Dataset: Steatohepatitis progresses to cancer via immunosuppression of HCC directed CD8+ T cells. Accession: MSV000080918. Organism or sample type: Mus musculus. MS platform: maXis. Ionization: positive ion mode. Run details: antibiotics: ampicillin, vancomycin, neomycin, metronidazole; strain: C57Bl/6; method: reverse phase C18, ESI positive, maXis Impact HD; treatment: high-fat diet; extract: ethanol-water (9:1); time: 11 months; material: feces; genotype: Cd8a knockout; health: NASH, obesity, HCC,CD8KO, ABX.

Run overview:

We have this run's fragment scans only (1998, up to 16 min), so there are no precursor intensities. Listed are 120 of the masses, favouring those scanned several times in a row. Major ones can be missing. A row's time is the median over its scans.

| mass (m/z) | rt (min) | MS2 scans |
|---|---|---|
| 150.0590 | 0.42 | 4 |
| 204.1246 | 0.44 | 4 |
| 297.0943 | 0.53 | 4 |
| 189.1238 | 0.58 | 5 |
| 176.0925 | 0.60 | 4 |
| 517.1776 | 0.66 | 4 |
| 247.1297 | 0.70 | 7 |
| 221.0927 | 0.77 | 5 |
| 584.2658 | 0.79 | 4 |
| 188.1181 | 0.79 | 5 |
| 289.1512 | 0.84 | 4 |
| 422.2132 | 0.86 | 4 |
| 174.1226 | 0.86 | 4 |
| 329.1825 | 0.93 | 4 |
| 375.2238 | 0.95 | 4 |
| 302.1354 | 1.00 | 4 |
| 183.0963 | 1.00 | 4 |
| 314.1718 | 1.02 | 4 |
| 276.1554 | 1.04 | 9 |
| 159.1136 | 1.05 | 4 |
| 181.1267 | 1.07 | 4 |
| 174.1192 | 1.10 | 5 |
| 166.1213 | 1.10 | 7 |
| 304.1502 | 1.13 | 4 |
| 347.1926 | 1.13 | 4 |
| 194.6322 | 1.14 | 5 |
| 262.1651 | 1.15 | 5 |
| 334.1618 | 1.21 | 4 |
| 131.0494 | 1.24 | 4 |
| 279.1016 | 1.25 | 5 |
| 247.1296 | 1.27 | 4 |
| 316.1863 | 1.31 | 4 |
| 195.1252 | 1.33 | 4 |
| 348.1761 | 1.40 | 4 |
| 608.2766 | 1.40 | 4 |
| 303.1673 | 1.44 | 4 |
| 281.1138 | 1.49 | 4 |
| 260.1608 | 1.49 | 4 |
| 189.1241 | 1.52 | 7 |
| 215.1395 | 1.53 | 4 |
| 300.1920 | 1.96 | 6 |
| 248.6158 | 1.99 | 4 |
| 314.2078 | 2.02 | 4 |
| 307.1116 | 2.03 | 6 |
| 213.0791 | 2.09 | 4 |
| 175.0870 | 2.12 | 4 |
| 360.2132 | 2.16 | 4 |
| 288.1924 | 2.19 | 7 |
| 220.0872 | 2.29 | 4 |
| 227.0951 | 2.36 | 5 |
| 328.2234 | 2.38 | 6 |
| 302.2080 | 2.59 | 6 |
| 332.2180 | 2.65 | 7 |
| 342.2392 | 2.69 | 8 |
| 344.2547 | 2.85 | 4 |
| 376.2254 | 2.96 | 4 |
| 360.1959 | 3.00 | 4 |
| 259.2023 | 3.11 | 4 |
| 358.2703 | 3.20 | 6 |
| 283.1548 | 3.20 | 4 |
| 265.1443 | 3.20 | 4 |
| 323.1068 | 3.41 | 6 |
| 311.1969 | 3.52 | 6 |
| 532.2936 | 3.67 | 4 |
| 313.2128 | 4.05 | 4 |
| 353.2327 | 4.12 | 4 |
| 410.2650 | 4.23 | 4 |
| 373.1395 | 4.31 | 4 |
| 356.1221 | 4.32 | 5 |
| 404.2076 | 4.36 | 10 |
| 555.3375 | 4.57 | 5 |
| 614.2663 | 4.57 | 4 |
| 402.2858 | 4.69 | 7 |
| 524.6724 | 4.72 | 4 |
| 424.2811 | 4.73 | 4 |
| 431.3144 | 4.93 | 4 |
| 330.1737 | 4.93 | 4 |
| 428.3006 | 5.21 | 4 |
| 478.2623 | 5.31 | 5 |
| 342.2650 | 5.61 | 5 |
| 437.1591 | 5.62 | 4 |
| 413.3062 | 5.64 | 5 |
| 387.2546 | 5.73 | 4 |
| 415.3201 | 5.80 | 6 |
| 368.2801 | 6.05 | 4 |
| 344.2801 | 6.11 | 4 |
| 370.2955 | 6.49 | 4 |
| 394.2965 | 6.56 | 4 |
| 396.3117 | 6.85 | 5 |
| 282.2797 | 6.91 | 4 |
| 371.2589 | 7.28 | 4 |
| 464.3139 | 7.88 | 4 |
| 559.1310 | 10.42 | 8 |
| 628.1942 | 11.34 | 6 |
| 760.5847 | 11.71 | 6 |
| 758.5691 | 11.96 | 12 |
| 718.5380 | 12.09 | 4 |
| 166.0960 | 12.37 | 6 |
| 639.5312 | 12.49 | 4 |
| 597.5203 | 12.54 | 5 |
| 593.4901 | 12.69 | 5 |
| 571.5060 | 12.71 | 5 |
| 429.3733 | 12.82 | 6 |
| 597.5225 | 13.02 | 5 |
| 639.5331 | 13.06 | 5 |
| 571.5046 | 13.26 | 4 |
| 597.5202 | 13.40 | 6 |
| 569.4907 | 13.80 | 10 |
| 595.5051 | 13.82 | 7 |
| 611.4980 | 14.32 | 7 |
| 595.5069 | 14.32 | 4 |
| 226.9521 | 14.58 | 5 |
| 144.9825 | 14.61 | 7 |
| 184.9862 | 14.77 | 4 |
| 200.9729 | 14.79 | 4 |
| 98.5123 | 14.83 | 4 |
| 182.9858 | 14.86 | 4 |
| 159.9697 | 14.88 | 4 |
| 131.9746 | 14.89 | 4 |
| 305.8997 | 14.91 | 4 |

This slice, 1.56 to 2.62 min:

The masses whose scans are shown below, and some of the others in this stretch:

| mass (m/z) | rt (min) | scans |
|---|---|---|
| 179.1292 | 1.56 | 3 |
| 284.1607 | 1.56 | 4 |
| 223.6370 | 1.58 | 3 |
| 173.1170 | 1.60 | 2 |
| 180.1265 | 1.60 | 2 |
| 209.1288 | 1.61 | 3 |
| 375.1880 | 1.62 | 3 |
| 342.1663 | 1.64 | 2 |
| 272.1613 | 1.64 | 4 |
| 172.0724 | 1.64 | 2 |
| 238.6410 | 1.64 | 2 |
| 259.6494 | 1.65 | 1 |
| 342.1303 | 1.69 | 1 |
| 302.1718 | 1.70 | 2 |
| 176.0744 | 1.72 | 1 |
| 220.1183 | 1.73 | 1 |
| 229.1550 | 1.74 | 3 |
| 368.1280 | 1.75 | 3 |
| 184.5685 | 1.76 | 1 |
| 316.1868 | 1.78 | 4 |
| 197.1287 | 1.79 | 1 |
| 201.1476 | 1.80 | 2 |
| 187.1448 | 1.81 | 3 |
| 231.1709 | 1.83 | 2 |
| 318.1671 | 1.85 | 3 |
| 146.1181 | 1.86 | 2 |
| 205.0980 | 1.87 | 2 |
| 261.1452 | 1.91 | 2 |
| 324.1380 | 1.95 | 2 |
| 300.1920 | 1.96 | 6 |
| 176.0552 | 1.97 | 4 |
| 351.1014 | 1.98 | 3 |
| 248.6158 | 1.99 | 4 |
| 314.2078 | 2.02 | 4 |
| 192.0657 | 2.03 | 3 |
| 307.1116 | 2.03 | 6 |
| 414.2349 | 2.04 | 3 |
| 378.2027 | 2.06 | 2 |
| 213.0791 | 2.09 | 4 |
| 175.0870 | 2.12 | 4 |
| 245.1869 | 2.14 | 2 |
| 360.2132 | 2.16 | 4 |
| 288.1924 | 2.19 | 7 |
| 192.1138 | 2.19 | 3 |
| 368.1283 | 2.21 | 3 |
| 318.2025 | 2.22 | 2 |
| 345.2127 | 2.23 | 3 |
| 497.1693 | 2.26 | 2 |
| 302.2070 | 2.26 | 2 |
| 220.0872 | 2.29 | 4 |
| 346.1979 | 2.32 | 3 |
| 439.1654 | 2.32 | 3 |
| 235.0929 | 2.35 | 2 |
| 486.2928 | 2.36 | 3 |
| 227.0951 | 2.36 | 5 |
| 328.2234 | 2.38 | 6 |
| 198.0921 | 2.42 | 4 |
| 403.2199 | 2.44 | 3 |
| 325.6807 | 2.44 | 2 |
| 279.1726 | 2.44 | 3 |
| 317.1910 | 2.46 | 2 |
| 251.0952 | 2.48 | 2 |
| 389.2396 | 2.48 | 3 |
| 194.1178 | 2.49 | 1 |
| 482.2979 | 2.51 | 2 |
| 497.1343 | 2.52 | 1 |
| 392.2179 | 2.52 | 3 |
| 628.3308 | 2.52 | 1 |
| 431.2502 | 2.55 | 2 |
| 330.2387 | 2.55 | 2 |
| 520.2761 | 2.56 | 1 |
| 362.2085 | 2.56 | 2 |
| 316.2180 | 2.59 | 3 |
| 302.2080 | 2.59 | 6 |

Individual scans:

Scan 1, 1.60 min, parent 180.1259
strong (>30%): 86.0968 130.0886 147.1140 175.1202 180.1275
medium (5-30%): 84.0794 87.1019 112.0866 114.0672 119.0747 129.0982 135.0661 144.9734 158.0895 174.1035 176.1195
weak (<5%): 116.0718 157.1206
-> By mass alone: 86.0968 C5H12N+. Often a marker: 86.0968 (leucine or isoleucine immonium); isomers are possible.

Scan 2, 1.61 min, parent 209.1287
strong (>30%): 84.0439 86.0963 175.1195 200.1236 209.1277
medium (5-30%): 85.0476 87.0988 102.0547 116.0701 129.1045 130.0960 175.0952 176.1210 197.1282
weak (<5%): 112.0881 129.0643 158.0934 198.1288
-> By mass alone: 116.0701 C5H10NO2+, 102.0547 C4H8NO2+, 86.0963 C5H12N+. Often a marker: 86.0963 (leucine or isoleucine immonium); isomers are possible.

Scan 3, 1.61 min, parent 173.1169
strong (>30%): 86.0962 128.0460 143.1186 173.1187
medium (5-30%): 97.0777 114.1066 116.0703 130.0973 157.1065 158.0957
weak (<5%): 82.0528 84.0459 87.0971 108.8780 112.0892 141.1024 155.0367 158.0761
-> By mass alone: 116.0703 C5H10NO2+, 97.0777 C5H9N2+.

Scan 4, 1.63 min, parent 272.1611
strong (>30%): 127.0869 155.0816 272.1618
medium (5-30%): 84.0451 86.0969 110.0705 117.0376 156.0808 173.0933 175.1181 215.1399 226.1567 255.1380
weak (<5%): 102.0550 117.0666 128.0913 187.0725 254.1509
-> [M+H]+ of C12H21N3O4; a weak lead is Gly-Pro-Val, CC(C)C(NC(=O)C1CCCN1C(=O)CN)C(=O)O or something close to it. Estimated probability 0.58.
Peak assignments: 84.0451: C4H6NO+ | 86.0969: C5H12N+ | 102.0550: C4H8NO2+ | 110.0705: C5H8N3+ | 117.0666: C4H9N2O2+ | 127.0869: C6H11N2O+ | 155.0816: C7H11N2O2+ | 156.0808: C11H10N+ | 173.0933: C7H13N2O3+ (loss of C5H9NO) | 187.0725: C7H11N2O4+ (loss of C5H11N) | 215.1399: C10H19N2O3+ (loss of C2H3NO) | 226.1567: C11H20N3O2+ (loss of CH2O2) | 254.1509: C12H20N3O3+ (loss of H2O) | 272.1618: C12H22N3O4+ precursor

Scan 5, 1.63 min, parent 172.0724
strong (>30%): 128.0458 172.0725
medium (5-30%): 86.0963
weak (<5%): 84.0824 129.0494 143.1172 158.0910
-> Best structure, with high confidence: Metronidazole, Cc1ncc([N+](=O)[O-])n1CCO (C6H9N3O3, [M+H]+). Estimated probability 0.91. Class: Azoles. This scan alone may not settle the call.
Chance of each structure for C6H9N3O3 [M+H]+: Metronidazole, Cc1ncc([N+](=O)[O-])n1CCO: 0.91 | none of these: 0.09
Peak assignments: 128.0458: C4H6N3O2+ (loss of C2H4O) | 172.0725: C6H10N3O3+ precursor

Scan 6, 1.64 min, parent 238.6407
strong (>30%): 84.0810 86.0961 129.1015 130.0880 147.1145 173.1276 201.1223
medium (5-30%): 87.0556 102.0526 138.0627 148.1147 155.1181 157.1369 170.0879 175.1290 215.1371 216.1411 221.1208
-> No confident match or formula.

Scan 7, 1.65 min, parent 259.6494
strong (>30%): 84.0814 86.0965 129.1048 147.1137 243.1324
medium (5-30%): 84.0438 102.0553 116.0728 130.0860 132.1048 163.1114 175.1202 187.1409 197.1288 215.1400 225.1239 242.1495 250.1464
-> No annotation.

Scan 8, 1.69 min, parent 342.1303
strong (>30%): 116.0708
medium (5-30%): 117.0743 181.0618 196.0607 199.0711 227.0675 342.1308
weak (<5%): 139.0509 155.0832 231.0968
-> Tentative composition C14H20N3O7+. Estimated probability 0.53.
Chance of each structure: Glu-Asp-Pro, NC(CCC(=O)O)C(=O)NC(CC(=O)O)C(=O)N1CCCC1C(=O)O as [M+H-H2O]+: 0.09 | O=C(O)CC(NC(=O)C1CCC(=O)N1)C(=O)N1CCCC1C(=O)O as [M+H]+ (in silico): 0.03 | none of these: 0.88
Peak assignments: 116.0708: C5H10NO2+ | 181.0618: C8H9N2O3+ | 196.0607: C9H10NO4+ | 199.0711: C8H11N2O4+ | 227.0675: C9H11N2O5+ | 342.1308: C14H20N3O7+ precursor

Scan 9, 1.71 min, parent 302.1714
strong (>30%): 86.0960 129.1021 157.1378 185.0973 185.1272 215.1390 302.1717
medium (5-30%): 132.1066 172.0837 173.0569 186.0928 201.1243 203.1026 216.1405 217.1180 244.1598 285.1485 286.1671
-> Ion C13H24N3O5+, likely [M+H]+ of C13H23N3O5; structure open. Estimated probability 0.83.
Peak assignments: 86.0960: C5H12N+ | 129.1021: C6H13N2O+ | 173.0569: C6H9N2O4+ | 185.1272: C9H17N2O2+ | 186.0928: C12H12NO+ | 201.1243: C9H17N2O3+ | 203.1026: C8H15N2O4+ (loss of C5H9NO) | 215.1390: C10H19N2O3+ (loss of C3H5NO2) | 217.1180: C9H17N2O4+ (loss of C4H7NO) | 302.1717: C13H24N3O5+ precursor

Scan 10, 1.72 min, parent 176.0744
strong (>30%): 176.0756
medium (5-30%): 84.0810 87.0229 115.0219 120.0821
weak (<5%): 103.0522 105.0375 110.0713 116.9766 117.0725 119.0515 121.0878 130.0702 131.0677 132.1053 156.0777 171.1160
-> Precursor loses CH2O2 to 130.0702. By mass alone: 84.0810 C5H10N+. Often a marker: 84.0810 (lysine or pipecolate immonium); isomers are possible.

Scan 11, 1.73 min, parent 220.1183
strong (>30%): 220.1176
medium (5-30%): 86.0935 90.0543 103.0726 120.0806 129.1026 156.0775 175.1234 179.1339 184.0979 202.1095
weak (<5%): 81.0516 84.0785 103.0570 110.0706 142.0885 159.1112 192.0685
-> Ion C9H18NO5+, likely [M+H]+ of C9H17NO5; structure open.

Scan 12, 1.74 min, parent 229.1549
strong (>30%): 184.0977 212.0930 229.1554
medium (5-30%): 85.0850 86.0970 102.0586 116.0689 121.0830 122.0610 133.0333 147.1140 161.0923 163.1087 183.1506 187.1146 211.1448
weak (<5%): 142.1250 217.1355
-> Ion formula C11H21N2O3+; adduct and structure open. This scan alone may not settle the call.

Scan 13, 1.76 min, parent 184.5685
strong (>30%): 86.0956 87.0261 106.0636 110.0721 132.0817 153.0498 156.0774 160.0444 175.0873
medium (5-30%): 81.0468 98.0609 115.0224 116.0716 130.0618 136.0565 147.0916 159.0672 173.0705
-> No annotation.

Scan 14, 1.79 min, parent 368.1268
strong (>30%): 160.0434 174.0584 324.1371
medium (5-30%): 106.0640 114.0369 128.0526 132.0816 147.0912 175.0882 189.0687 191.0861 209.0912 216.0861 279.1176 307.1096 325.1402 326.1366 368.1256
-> [M+H]+ of C16H21N3O5S; a weak lead is CC1(C)SC(C(NC(=O)C(N)c2ccccc2)C(=O)O)NC1C(=O)O or something close to it. Estimated probability 0.50. Class: Carboxylic acids and derivatives.
Peak assignments: 106.0640: C7H8N+ | 114.0369: C5H8NS+ | 128.0526: C6H10NS+ | 132.0816: C9H10N+ | 147.0912: C9H11N2+ | 160.0434: C6H10NO2S+ | 174.0584: C7H12NO2S+ | 209.0912: C10H13N2O3+ | 279.1176: C14H19N2O2S+ (loss of C2H3NO3) | 307.1096: C15H19N2O3S+ (loss of CH3NO2) | 324.1371: C15H22N3O3S+ (loss of CO2) | 368.1256: C16H22N3O5S+ precursor

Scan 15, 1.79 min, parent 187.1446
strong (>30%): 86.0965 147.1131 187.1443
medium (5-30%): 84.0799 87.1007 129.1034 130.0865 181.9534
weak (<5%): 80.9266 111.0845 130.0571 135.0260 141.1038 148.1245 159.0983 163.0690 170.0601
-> Ion C9H19N2O2+, likely [M+H]+ of C9H18N2O2; structure open. Estimated probability 0.75.
Peak assignments: 84.0799: C5H10N+ | 86.0965: C5H12N+ | 129.1034: C6H13N2O+ (loss of C3H6O) | 130.0865: C6H12NO2+ (loss of C3H7N) | 141.1038: C7H13N2O+ (loss of C2H6O) | 147.1131: C6H15N2O2+ (loss of C3H4) | 187.1443: C9H19N2O2+ precursor

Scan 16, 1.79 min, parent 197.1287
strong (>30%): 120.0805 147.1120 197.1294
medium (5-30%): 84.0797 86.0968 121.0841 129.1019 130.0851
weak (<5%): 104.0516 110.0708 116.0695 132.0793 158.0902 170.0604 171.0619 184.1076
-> Tentative composition C10H17N2O2+. This scan alone may not settle the call. Estimated probability 0.80.
Peak assignments: 84.0797: C5H10N+ | 86.0968: C5H12N+ | 116.0695: C5H10NO2+ (loss of C5H7N) | 120.0805: C8H10N+ (loss of C2H7NO2) | 129.1019: C6H13N2O+ (loss of C4H4O) | 130.0851: C6H12NO2+ (loss of C4H5N) | 147.1120: C6H15N2O2+ (loss of C4H2) | 197.1294: C10H17N2O2+ precursor

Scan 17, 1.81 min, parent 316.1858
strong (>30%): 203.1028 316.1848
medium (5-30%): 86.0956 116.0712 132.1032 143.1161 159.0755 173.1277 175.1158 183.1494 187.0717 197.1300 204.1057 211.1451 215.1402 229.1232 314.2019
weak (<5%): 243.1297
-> Ion C14H26N3O5+, likely [M+H]+ of C14H25N3O5; structure open. This scan alone may not settle the call. Estimated probability 0.85.
Chance of each structure for C14H25N3O5 [M+H]+: Ser-Leu-Pro, CC(C)CC(NC(=O)C(N)CO)C(=O)N1CCCC1C(=O)O: 0.05 | Ser-Ile-Pro, CCC(C)C(NC(=O)C(N)CO)C(=O)N1CCCC1C(=O)O: 0.05 | Leu-Ser-Pro, CC(C)CC(N)C(=O)NC(CO)C(=O)N1CCCC1C(=O)O: 0.04 | Thr-Val-Pro, CC(C)C(NC(=O)C(N)C(C)O)C(=O)N1CCCC1C(=O)O: 0.03 | none of these: 0.83
Peak assignments: 86.0956: C5H12N+ | 116.0712: C5H10NO2+ | 132.1032: C6H14NO2+ | 143.1161: C7H15N2O+ | 159.0755: C6H11N2O3+ | 173.1277: C8H17N2O2+ | 183.1494: C10H19N2O+ | 187.0717: C7H11N2O4+ | 197.1300: C10H17N2O2+ | 203.1028: C8H15N2O4+ | 211.1451: C11H19N2O2+ | 215.1402: C10H19N2O3+ | 316.1848: C14H26N3O5+ precursor

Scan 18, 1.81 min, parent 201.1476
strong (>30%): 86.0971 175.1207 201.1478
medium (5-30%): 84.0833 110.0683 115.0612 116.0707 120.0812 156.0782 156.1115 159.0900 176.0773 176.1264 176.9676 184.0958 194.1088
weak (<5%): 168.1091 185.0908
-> Not annotated.

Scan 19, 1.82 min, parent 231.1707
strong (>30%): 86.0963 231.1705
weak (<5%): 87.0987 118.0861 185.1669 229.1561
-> [M+H]+ of C11H22N2O3; a weak lead is H-Ile-Val-OH, CCC(C)C(N)C(=O)NC(C(=O)O)C(C)C or something close to it. Estimated probability 0.50. Class: Carboxylic acids and derivatives.
Peak assignments: 86.0963: C5H12N+ | 118.0861: C5H12NO2+ | 231.1705: C11H23N2O3+ precursor

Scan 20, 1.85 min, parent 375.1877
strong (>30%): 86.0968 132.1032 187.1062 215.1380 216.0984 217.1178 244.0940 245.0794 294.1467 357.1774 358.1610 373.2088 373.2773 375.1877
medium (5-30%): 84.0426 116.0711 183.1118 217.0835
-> Ion C15H27N4O7+, likely [M+H]+ of C15H26N4O7; structure open. This scan alone may not settle the call. Estimated probability 0.90.
Peak assignments: 86.0968: C5H12N+ | 116.0711: C5H10NO2+ | 132.1032: C6H14NO2+ | 183.1118: C9H15N2O2+ | 187.1062: C8H15N2O3+ | 215.1380: C10H19N2O3+ | 216.0984: C8H14N3O4+ | 217.1178: C9H17N2O4+ | 244.0940: C9H14N3O5+ | 294.1467: C14H20N3O4+ | 357.1774: C15H25N4O6+ (loss of H2O) | 358.1610: C15H24N3O7+ (loss of NH3) | 375.1877: C15H27N4O7+ precursor

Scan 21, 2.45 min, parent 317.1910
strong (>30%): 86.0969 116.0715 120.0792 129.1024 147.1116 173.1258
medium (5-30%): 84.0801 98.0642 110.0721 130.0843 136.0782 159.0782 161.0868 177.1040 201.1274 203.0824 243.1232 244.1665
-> By mass alone: 147.1116 C6H15N2O2+, 116.0715 C5H10NO2+, 86.0969 C5H12N+, 84.0801 C5H10N+. Often a marker: 86.0969 (leucine or isoleucine immonium), 84.0801 (lysine or pipecolate immonium); isomers are possible.

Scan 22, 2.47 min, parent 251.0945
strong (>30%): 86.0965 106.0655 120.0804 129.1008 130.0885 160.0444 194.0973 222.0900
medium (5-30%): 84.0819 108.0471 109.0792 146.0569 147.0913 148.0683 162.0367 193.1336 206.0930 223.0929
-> By mass alone: 106.0655 C7H8N+, 86.0965 C5H12N+, 84.0819 C5H10N+. Often a marker: 86.0965 (leucine or isoleucine immonium), 84.0819 (lysine or pipecolate immonium); isomers are possible. Tentative formulas, best first: C12H16N2O2P+, score 0.25.

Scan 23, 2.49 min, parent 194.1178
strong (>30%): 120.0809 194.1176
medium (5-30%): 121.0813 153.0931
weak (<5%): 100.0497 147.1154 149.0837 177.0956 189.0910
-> Ion C11H16NO2+, likely [M+H]+ of C11H15NO2; structure open. This scan alone may not settle the call. Estimated probability 0.83.
Peak assignments: 120.0809: C8H10N+ (loss of C3H6O2) | 194.1176: C11H16NO2+ precursor

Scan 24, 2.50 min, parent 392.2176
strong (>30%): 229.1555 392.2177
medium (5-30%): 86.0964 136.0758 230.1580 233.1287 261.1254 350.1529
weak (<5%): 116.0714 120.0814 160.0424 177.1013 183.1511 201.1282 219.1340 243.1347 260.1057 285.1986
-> [M+H]+ of C20H29N3O5; a weak lead is Tyr-Pro-Ile, CCC(C)C(NC(=O)C1CCCN1C(=O)C(N)Cc1ccc(O)cc1)C(=O)O or something close to it. Estimated probability 0.51.
Chance of each structure for C20H29N3O5 [M+H]+: Tyr-Pro-Ile, CCC(C)C(NC(=O)C1CCCN1C(=O)C(N)Cc1ccc(O)cc1)C(=O)O: 0.07 | Tyr-Pro-Leu, CC(C)CC(NC(=O)C1CCCN1C(=O)C(N)Cc1ccc(O)cc1)C(=O)O: 0.04 | none of these: 0.89
Peak assignments: 86.0964: C5H12N+ | 116.0714: C5H10NO2+ | 120.0814: C8H10N+ | 136.0758: C8H10NO+ | 177.1013: C10H13N2O+ | 183.1511: C10H19N2O+ | 201.1282: C14H17O+ | 219.1340: C9H19N2O4+ | 229.1555: C11H21N2O3+ | 233.1287: C13H17N2O2+ | 243.1347: C11H19N2O4+ | 285.1986: C18H25N2O+ | 392.2177: C20H30N3O5+ precursor

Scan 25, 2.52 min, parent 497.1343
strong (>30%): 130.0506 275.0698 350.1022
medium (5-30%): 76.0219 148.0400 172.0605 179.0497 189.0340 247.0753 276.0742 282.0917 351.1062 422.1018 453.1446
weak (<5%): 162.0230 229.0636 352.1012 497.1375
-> Ion C20H25N4O9S+, likely [M+H]+ of C20H24N4O9S; structure open. Estimated probability 0.81. Class: Carboxylic acids and derivatives.
Peak assignments: 76.0219: C2H6NS+ | 130.0506: C5H8NO3+ | 148.0400: C8H6NO2+ | 172.0605: C7H10NO4+ | 352.1012: C16H18NO8+ | 422.1018: C18H20N3O7S+ (loss of C2H5NO2) | 453.1446: C19H25N4O7S+ (loss of CO2) | 497.1375: C20H25N4O9S+ precursor

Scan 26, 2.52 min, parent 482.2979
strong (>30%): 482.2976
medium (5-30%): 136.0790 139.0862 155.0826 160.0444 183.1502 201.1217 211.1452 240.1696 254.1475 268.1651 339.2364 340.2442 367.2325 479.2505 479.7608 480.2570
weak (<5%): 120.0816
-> Ion C23H40N5O6+, likely [M+H]+ of C23H39N5O6; structure open. Estimated probability 0.89. Class: Polypeptides. This scan alone may not settle the call.
Peak assignments: 120.0816: C8H10N+ | 139.0862: C7H11N2O+ | 155.0826: C7H11N2O2+ | 183.1502: C10H19N2O+ | 211.1452: C11H19N2O2+ | 240.1696: C12H22N3O2+ | 268.1651: C13H22N3O3+ | 340.2442: C14H34N3O6+ | 367.2325: C18H31N4O4+ | 482.2976: C23H40N5O6+ precursor

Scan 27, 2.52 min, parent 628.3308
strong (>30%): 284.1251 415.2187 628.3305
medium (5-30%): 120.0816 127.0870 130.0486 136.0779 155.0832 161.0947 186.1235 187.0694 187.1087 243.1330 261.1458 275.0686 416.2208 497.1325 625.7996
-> Ion C27H46N7O10+, likely [M+H]+ of C27H45N7O10; structure open. This scan alone may not settle the call. Estimated probability 0.87.
Peak assignments: 120.0816: C8H10N+ | 127.0870: C6H11N2O+ | 186.1235: C8H16N3O2+ | 187.1087: C8H15N2O3+ | 628.3305: C27H46N7O10+ precursor

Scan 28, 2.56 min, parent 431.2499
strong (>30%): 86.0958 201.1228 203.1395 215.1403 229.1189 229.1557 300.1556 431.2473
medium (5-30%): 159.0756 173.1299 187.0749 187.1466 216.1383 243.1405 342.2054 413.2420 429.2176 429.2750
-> Ion C19H35N4O7+, likely [M+H]+ of C19H34N4O7; structure open. Estimated probability 0.95.
Peak assignments: 86.0958: C5H12N+ | 159.0756: C6H11N2O3+ | 173.1299: C8H17N2O2+ | 187.0749: C12H11O2+ | 187.1466: C14H19+ | 201.1228: C9H17N2O3+ | 203.1395: C9H19N2O3+ | 215.1403: C10H19N2O3+ | 216.1383: C14H18NO+ | 229.1189: C10H17N2O4+ | 229.1557: C11H21N2O3+ | 243.1405: C16H19O2+ | 300.1556: C13H22N3O5+ | 413.2420: C19H33N4O6+ (loss of H2O) | 431.2473: C19H35N4O7+ precursor

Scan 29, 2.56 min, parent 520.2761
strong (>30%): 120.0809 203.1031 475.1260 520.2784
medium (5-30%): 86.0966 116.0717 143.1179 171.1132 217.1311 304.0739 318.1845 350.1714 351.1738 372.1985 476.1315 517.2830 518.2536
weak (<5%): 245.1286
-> Ion C25H38N5O7+, likely [M+H]+ of C25H37N5O7; structure open. Estimated probability 0.93. Class: Polypeptides. This scan alone may not settle the call.
Peak assignments: 86.0966: C5H12N+ | 116.0717: C5H10NO2+ | 120.0809: C8H10N+ | 143.1179: C7H15N2O+ | 171.1132: C8H15N2O2+ | 203.1031: C8H15N2O4+ | 245.1286: C14H17N2O2+ | 372.1985: C18H30NO7+ | 520.2784: C25H38N5O7+ precursor

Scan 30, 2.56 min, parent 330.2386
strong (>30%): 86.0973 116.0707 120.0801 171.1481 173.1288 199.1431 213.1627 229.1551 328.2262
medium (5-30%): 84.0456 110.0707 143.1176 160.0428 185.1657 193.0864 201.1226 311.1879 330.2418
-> Ion C16H32N3O4+, likely [M+H]+ of C16H31N3O4; structure open. This scan alone may not settle the call. Estimated probability 0.91.
Peak assignments: 84.0456: C4H6NO+ | 86.0973: C5H12N+ | 110.0707: C5H8N3+ | 116.0707: C5H10NO2+ | 120.0801: C8H10N+ | 143.1176: C7H15N2O+ | 171.1481: C9H19N2O+ | 173.1288: C8H17N2O2+ | 185.1657: C10H21N2O+ | 199.1431: C10H19N2O2+ | 201.1226: C9H17N2O3+ | 229.1551: C11H21N2O3+ | 330.2418: C16H32N3O4+ precursor

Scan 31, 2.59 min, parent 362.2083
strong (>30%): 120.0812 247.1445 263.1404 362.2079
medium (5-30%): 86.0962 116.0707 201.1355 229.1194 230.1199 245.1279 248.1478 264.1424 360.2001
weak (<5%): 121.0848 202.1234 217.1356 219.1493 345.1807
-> [M+H]+ of C19H27N3O4; a weak lead is Val-Phe-Pro, CC(C)C(N)C(=O)NC(Cc1ccccc1)C(=O)N1CCCC1C(=O)O or something close to it. Estimated probability 0.52.
Peak assignments: 86.0962: C5H12N+ | 116.0707: C5H10NO2+ | 120.0812: C8H10N+ | 202.1234: C13H16NO+ | 217.1356: C13H17N2O+ | 229.1194: C10H17N2O4+ | 230.1199: C14H16NO2+ | 245.1279: C14H17N2O2+ | 247.1445: C14H19N2O2+ | 263.1404: C14H19N2O3+ (loss of C5H9NO) | 345.1807: C19H25N2O4+ (loss of NH3) | 362.2079: C19H28N3O4+ precursor

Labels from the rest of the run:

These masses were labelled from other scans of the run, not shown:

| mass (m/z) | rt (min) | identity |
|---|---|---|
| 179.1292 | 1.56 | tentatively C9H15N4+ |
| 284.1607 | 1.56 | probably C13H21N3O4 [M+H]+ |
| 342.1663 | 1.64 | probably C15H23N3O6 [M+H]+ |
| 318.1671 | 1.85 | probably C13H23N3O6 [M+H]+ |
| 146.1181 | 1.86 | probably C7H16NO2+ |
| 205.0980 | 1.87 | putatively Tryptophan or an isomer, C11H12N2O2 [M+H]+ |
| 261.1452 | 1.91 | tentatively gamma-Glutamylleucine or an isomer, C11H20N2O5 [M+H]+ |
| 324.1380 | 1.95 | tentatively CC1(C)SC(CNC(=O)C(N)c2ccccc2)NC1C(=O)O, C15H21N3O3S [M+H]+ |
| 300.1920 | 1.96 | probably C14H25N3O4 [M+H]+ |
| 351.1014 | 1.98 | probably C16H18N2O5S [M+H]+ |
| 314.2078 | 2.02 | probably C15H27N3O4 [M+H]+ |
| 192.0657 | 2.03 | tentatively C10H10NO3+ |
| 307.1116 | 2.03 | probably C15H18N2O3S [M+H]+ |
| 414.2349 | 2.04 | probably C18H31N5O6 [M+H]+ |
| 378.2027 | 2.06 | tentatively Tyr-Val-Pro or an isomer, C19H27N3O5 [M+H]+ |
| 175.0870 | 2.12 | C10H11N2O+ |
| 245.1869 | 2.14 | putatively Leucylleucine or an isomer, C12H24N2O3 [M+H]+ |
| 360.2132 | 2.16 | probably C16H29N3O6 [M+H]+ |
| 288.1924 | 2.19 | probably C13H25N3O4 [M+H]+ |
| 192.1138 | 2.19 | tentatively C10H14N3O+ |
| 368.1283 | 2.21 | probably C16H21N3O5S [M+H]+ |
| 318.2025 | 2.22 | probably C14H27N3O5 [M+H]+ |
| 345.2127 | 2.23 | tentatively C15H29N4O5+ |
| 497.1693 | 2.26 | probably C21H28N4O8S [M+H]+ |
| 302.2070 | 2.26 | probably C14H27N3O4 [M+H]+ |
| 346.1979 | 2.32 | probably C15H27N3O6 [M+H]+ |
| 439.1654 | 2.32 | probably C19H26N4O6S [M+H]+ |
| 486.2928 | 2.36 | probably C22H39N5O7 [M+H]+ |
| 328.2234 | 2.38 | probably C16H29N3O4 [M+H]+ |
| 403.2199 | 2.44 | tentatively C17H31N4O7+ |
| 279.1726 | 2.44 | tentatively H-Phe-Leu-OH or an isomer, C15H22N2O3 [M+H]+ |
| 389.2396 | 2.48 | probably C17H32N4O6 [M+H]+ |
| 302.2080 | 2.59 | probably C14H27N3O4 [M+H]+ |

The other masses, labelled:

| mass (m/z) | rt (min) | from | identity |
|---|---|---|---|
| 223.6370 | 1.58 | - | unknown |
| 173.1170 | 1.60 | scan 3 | unknown |
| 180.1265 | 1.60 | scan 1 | unknown |
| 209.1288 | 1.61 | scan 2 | unknown |
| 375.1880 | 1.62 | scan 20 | probably C15H26N4O7 [M+H]+ |
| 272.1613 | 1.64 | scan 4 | tentatively Gly-Pro-Val or an isomer, C12H21N3O4 [M+H]+ |
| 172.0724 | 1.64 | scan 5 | likely Metronidazole, C6H9N3O3 [M+H]+ |
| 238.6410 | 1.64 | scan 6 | unknown |
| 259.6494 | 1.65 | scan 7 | unknown |
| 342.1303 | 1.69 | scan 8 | tentatively C14H20N3O7+ |
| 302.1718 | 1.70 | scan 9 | probably C13H23N3O5 [M+H]+ |
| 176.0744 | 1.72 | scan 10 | unknown |
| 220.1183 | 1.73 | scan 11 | probably C9H17NO5 [M+H]+ |
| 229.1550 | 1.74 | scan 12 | probably C11H21N2O3+ |
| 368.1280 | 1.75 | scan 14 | tentatively CC1(C)SC(C(NC(=O)C(N)c2ccccc2)C(=O)O)NC1C(=O)O or an isomer, C16H21N3O5S [M+H]+ |
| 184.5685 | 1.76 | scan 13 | unknown |
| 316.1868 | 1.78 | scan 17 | probably C14H25N3O5 [M+H]+ |
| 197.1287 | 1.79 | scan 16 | tentatively C10H17N2O2+ |
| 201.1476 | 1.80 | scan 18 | unknown |
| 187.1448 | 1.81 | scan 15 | probably C9H18N2O2 [M+H]+ |
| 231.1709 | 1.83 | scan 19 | tentatively H-Ile-Val-OH or an isomer, C11H22N2O3 [M+H]+ |
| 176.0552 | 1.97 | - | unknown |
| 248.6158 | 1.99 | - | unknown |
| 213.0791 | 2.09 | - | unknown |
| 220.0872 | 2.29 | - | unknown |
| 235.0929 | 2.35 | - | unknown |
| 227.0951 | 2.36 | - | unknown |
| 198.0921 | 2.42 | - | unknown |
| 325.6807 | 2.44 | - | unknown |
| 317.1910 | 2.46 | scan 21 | unknown |
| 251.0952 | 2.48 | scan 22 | unknown |
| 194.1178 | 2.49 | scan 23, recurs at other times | probably C11H15NO2 [M+H]+ (perhaps background, or a peak's tail) |
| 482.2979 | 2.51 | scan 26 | probably C23H39N5O6 [M+H]+ |
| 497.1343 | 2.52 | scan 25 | probably C20H24N4O9S [M+H]+ |
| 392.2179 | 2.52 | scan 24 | tentatively Tyr-Pro-Ile or an isomer, C20H29N3O5 [M+H]+ |
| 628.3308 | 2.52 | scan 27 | probably C27H45N7O10 [M+H]+ |
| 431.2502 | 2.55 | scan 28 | probably C19H34N4O7 [M+H]+ |
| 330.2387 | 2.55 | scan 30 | probably C16H31N3O4 [M+H]+ |
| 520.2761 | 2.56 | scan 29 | probably C25H37N5O7 [M+H]+ |
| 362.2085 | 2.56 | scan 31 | tentatively Val-Phe-Pro or an isomer, C19H27N3O4 [M+H]+ |
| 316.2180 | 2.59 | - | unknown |